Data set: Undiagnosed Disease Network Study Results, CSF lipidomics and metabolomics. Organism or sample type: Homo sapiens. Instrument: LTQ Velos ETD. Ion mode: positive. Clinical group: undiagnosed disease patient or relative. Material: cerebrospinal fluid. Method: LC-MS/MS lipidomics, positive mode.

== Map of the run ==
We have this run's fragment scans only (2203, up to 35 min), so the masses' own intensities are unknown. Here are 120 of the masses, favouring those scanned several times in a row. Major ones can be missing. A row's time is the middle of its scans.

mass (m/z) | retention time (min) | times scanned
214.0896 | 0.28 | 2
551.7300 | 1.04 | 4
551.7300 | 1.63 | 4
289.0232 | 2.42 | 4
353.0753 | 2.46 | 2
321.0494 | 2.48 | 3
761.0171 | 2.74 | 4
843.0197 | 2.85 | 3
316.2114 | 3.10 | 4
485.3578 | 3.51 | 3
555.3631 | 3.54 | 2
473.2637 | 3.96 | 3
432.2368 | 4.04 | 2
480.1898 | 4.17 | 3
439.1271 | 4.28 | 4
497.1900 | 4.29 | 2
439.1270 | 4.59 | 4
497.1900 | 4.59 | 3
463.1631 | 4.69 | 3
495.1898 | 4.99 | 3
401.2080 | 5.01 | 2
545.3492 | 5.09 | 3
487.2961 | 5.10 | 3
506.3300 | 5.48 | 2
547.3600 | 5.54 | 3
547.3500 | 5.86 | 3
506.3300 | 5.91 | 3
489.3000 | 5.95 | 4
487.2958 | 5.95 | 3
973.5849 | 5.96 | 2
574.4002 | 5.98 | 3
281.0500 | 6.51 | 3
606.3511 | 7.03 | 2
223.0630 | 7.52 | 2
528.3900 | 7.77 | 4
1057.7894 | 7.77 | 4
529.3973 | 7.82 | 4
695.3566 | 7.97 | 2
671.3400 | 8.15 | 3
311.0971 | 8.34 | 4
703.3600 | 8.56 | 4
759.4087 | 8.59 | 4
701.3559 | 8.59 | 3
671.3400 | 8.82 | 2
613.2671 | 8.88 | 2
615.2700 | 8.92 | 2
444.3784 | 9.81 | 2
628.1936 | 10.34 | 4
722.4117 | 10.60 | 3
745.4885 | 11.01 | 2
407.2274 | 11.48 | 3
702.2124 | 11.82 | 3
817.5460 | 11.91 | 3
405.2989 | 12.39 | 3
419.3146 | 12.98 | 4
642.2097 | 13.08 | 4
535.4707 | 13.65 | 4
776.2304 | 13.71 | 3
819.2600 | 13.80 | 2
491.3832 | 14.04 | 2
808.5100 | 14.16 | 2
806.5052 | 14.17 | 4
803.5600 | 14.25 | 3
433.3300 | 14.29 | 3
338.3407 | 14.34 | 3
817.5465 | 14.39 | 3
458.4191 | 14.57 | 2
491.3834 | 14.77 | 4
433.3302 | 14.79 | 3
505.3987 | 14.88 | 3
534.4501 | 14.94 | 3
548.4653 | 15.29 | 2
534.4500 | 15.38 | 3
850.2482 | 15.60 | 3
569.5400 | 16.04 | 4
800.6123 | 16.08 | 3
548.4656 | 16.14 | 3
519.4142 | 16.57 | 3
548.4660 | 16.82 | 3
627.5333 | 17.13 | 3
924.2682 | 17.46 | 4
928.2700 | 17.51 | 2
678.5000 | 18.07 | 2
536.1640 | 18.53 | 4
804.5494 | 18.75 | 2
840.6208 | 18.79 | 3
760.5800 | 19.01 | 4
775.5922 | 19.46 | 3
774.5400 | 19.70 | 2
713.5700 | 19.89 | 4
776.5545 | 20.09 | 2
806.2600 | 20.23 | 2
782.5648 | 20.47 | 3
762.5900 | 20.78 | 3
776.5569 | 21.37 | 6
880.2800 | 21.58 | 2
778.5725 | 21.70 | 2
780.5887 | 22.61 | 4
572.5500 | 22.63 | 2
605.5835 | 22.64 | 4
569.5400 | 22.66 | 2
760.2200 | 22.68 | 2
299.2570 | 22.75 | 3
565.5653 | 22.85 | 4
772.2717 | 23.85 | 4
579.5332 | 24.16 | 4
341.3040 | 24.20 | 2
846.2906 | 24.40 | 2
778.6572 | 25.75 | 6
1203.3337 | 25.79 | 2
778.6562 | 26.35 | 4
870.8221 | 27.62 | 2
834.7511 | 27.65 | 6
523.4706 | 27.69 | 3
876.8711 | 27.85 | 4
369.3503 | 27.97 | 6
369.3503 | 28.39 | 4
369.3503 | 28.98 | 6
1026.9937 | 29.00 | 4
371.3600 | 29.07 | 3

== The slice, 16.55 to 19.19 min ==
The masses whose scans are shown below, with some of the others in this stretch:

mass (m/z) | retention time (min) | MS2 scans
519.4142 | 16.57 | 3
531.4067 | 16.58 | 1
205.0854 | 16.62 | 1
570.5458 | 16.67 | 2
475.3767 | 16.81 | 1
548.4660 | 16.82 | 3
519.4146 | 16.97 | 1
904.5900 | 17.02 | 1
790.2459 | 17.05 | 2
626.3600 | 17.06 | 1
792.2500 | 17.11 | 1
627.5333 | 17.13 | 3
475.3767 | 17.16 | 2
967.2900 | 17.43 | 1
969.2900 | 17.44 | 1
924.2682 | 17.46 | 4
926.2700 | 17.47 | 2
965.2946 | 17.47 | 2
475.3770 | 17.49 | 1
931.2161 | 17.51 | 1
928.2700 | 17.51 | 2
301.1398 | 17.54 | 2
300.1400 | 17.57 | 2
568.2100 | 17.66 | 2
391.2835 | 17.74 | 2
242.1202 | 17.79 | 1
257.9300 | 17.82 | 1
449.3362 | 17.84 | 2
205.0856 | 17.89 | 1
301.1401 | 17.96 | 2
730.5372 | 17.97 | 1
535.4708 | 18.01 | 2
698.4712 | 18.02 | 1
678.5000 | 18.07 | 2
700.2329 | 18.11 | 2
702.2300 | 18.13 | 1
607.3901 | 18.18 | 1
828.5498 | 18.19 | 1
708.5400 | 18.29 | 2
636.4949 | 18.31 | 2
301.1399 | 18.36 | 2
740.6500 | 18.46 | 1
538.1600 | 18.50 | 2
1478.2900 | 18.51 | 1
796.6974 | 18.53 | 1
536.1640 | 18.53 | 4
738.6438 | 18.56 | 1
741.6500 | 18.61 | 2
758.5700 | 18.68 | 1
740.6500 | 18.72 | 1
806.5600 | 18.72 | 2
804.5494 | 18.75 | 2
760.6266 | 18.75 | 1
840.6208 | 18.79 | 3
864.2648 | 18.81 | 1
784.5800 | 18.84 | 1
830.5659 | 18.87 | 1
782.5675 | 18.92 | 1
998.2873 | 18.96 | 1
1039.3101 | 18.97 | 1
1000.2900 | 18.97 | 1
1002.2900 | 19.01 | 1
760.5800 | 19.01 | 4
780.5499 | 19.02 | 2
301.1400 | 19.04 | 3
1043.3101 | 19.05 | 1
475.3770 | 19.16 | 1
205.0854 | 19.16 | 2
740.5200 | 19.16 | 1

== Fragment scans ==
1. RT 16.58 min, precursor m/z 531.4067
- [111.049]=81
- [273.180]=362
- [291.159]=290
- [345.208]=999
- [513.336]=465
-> Tentative composition C30H59O5S+. This scan alone may not settle the call.

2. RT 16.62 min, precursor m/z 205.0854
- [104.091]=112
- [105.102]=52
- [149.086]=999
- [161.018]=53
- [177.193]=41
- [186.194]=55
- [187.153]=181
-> The ion is C12H13O3+. Possibly formed in the source. Some main peaks are unassigned, so the spectrum may be mixed.

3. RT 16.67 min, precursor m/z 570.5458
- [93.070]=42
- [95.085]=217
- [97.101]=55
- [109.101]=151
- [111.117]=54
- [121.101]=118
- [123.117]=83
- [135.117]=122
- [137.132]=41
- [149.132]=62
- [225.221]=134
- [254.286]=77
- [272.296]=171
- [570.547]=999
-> Fragments with one fitting formula: 149.132 C11H17+, 137.132 C10H17+, 135.117 C10H15+, 123.117 C9H15+, 121.101 C9H13+, 111.117 C8H15+, 109.101 C8H13+, 97.101 C7H13+, 95.085 C7H11+, 93.070 C7H9+.

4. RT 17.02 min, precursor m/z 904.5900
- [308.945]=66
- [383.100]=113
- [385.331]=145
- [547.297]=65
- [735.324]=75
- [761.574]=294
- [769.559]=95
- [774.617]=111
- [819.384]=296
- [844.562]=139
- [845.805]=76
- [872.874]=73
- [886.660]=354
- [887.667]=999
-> Tentative composition C47H87NO13P+.

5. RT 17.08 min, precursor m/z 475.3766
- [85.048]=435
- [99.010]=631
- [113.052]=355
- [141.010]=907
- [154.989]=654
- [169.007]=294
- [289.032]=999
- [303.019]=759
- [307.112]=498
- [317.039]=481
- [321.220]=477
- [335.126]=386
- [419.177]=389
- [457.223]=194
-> Tentative composition C30H51O4+. This scan alone may not settle the call. Some main peaks are unassigned, so the spectrum may be mixed.

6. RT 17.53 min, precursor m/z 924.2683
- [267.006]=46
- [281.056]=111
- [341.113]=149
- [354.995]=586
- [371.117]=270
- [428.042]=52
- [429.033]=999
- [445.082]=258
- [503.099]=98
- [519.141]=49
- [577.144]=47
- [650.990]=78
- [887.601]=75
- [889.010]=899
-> Likely siloxane background ion. This scan alone may not settle the call. (p = 0.93)

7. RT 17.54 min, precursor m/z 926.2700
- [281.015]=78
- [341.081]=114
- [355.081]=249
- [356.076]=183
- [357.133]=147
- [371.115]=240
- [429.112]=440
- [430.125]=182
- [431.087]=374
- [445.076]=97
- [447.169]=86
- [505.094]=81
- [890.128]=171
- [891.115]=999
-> Likely siloxane background ion. This scan alone may not settle the call. (p = 0.92)

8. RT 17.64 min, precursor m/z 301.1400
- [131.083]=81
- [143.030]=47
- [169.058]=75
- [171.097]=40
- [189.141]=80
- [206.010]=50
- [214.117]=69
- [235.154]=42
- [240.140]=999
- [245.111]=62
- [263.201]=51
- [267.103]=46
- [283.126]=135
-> Tentative composition C16H22NaO4+. This scan alone may not settle the call.

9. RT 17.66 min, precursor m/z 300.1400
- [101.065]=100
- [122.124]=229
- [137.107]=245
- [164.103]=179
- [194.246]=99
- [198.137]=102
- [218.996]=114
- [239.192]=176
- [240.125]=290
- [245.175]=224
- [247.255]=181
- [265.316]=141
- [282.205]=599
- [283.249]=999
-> Unknown.

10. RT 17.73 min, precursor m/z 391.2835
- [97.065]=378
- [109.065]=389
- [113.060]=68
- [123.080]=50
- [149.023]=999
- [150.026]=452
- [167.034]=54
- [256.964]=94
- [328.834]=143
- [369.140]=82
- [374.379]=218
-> Ion C24H39O4+, likely [M+H]+ of C24H38O4; structure open. (p = 0.84). Class: Benzene and substituted derivatives.
Structure candidates for C24H38O4 [M+H]+, most likely first:
- Dioctyl Phthalate, CCCCCCCCOC(=O)c1ccccc1C(=O)OCCCCCCCC: 0.10
- other: 0.90
Peak assignments:
- 97.065 C6H9O+
- 109.065 C7H9O+
- 113.060 C6H9O2+
- 123.080 C8H11O+
- 149.023 C8H5O3+
- 167.034 C8H7O4+

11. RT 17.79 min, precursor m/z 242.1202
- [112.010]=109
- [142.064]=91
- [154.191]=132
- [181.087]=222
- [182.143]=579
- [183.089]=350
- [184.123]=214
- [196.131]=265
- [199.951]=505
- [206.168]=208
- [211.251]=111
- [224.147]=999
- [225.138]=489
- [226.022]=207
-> Unassigned.

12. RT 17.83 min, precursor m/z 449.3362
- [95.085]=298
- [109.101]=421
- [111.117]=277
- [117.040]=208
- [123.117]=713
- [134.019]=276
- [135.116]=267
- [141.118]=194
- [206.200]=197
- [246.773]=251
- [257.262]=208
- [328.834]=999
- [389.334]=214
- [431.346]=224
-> Fragments with one fitting formula: 123.117 C9H15+, 111.117 C8H15+, 109.101 C8H13+, 95.085 C7H11+.

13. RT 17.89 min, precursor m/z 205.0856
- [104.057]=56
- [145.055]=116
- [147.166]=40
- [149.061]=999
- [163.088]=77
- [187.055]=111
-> Tentative composition C12H13O3+. This scan alone may not settle the call. Some main peaks are unassigned, so the spectrum may be mixed.

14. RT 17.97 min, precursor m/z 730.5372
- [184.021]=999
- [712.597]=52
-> Tentative composition C40H77NO8P+.

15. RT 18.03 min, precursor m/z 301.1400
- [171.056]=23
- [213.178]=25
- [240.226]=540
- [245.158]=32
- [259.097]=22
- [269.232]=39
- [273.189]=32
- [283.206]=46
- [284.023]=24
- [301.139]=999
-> The ion is C16H22NaO4+. This ion alone may not settle the call.

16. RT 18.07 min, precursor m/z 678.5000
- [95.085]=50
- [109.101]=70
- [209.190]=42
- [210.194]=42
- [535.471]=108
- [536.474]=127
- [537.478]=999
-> Fragments with one fitting formula: 109.101 C8H13+, 95.085 C7H11+.

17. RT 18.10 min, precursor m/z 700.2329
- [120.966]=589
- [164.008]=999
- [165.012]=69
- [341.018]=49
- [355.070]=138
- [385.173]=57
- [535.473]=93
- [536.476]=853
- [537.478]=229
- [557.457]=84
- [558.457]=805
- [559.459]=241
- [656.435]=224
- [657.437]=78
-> Likely siloxane background ion. This scan alone may not settle the call. (p = 0.93)

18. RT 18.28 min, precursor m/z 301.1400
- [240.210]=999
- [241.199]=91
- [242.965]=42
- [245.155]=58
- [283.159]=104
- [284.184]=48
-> The ion is C16H22NaO4+. This ion alone may not settle the call.

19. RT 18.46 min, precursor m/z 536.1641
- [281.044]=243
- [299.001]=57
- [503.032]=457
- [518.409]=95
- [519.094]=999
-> Likely siloxane background ion. This scan alone may not settle the call. (p = 0.93)

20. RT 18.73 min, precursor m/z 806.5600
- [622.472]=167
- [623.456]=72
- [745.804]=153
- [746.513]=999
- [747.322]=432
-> Tentative composition C44H80NNaO8P+. What was isolated is the M+2 isotope of that ion.

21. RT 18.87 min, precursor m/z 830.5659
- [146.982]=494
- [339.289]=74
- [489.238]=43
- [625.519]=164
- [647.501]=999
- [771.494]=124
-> Ion C46H82NNaO8P+, likely [M+Na]+ of C46H82NO8P; structure open. (p = 0.78). Class: Glycerophospholipids.
Peak assignments:
- 146.982 C2H5NaO4P+
- 339.289 C21H39O3+
- 489.238 C25H39NaO6P+
- 625.519 C41H69O4+
- 771.494 C43H73NaO8P+ loss of C3H9N

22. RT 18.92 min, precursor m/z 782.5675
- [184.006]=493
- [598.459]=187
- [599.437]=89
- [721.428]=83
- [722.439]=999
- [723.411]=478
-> The ion is C42H82NNaO8P+. This ion alone may not settle the call. Some main peaks are unassigned, so the spectrum may be mixed.

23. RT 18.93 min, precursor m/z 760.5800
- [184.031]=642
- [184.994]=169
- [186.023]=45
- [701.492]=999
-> The ion is C42H83NO8P+. This scan alone may not settle the call.

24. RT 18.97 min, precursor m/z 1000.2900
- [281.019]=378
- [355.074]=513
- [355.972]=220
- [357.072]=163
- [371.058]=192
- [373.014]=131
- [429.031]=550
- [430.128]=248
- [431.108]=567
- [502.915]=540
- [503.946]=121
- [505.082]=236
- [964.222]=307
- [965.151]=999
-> Likely siloxane background ion. This scan alone may not settle the call. (p = 0.93)

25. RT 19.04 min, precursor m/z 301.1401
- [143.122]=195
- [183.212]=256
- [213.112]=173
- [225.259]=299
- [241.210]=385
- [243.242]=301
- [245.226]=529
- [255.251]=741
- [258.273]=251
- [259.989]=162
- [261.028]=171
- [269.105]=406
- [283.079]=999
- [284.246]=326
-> The ion is C16H22NaO4+. This ion alone may not settle the call.

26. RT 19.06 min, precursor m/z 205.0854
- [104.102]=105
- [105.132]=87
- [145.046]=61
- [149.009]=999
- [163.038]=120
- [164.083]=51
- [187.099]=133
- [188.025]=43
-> Tentative composition C12H13O3+. This scan alone may not settle the call. Some main peaks are unassigned, so the spectrum may be mixed.

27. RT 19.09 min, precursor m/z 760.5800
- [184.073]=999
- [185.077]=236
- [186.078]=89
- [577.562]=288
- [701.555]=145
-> A weak lead: PC 34:1, C42H82NO8P, [M+H]+. This scan alone may not settle the call. (p = 0.65).
Peak assignments:
- 184.073 C5H15NO4P+

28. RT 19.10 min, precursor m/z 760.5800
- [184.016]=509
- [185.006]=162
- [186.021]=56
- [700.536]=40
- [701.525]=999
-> Tentative composition C42H83NO8P+. This scan alone may not settle the call. Some main peaks are unassigned, so the spectrum may be mixed.

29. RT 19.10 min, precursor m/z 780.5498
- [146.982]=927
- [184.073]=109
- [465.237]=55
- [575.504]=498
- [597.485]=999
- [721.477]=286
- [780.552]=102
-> Ion C42H80NNaO8P+, likely [M+Na]+ of C42H80NO8P; structure open. (p = 0.83). Class: Glycerophospholipids.
Peak assignments:
- 146.982 C2H5NaO4P+
- 465.237 C23H39NaO6P+
- 575.504 C37H67O4+
- 721.477 C39H71NaO8P+ loss of C3H9N
- 780.552 C42H80NNaO8P+ (precursor)

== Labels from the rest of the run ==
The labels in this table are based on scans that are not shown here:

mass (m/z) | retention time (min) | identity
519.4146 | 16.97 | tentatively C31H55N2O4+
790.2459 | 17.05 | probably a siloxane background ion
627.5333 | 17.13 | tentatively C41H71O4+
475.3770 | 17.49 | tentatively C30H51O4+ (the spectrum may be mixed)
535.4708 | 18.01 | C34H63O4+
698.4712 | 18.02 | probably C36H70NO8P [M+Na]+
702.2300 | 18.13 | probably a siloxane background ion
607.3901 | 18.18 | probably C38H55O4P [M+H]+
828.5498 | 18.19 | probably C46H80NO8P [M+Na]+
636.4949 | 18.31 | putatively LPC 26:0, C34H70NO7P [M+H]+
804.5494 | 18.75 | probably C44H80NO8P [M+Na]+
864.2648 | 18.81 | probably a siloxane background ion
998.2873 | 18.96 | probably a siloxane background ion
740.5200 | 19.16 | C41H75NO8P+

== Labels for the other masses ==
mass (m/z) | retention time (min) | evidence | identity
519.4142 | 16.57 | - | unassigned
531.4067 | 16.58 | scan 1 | tentatively C30H59O5S+
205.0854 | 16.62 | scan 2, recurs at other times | probably C12H13O3+ (the spectrum may be mixed) (perhaps background, or a peak's tail)
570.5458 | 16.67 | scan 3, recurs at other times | unassigned (perhaps background, or a peak's tail)
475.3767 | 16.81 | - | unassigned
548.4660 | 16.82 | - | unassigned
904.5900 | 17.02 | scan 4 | tentatively C47H87NO13P+
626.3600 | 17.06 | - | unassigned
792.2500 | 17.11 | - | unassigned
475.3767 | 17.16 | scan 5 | tentatively C30H51O4+ (the spectrum may be mixed)
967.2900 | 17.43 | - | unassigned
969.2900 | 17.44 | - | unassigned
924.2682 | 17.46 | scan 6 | probably a siloxane background ion
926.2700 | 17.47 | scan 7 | probably a siloxane background ion
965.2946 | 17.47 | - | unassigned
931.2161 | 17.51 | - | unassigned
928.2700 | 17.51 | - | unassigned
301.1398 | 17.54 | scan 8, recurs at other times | tentatively C16H22NaO4+ (perhaps background, or a peak's tail)
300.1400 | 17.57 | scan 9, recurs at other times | unassigned (perhaps background, or a peak's tail)
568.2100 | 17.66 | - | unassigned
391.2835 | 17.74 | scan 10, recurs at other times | probably C24H38O4 [M+H]+ (perhaps background, or a peak's tail)
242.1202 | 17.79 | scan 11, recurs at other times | unassigned (perhaps background, or a peak's tail)
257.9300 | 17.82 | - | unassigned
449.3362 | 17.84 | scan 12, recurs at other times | unassigned (perhaps background, or a peak's tail)
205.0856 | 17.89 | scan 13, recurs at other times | tentatively C12H13O3+ (the spectrum may be mixed) (perhaps background, or a peak's tail)
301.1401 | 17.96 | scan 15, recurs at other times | probably C16H22NaO4+ (perhaps background, or a peak's tail)
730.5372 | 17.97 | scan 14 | tentatively C40H77NO8P+
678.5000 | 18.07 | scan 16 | unassigned
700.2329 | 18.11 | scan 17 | probably a siloxane background ion
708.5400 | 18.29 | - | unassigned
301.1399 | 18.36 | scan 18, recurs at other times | probably C16H22NaO4+ (perhaps background, or a peak's tail)
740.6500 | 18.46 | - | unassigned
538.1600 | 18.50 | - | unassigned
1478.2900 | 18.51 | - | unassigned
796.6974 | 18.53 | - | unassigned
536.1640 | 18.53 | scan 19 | probably a siloxane background ion
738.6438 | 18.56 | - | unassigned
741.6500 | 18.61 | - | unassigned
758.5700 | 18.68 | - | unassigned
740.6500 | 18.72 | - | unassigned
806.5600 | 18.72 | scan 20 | perhaps an isotope peak of C44H80NNaO8P+
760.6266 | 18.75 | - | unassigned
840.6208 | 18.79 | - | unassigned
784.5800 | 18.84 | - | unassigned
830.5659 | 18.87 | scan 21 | probably C46H82NO8P [M+Na]+
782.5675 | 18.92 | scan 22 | probably C42H82NNaO8P+ (the spectrum may be mixed)
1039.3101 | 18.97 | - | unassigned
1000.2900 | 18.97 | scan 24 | probably a siloxane background ion
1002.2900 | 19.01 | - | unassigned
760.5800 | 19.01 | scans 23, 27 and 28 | tentatively PC 34:1, C42H82NO8P [M+H]+
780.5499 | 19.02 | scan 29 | probably C42H80NO8P [M+Na]+
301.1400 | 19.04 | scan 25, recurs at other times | probably C16H22NaO4+ (perhaps background, or a peak's tail)
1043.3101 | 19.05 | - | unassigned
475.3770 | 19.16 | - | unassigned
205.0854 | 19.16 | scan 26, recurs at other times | tentatively C12H13O3+ (the spectrum may be mixed) (perhaps background, or a peak's tail)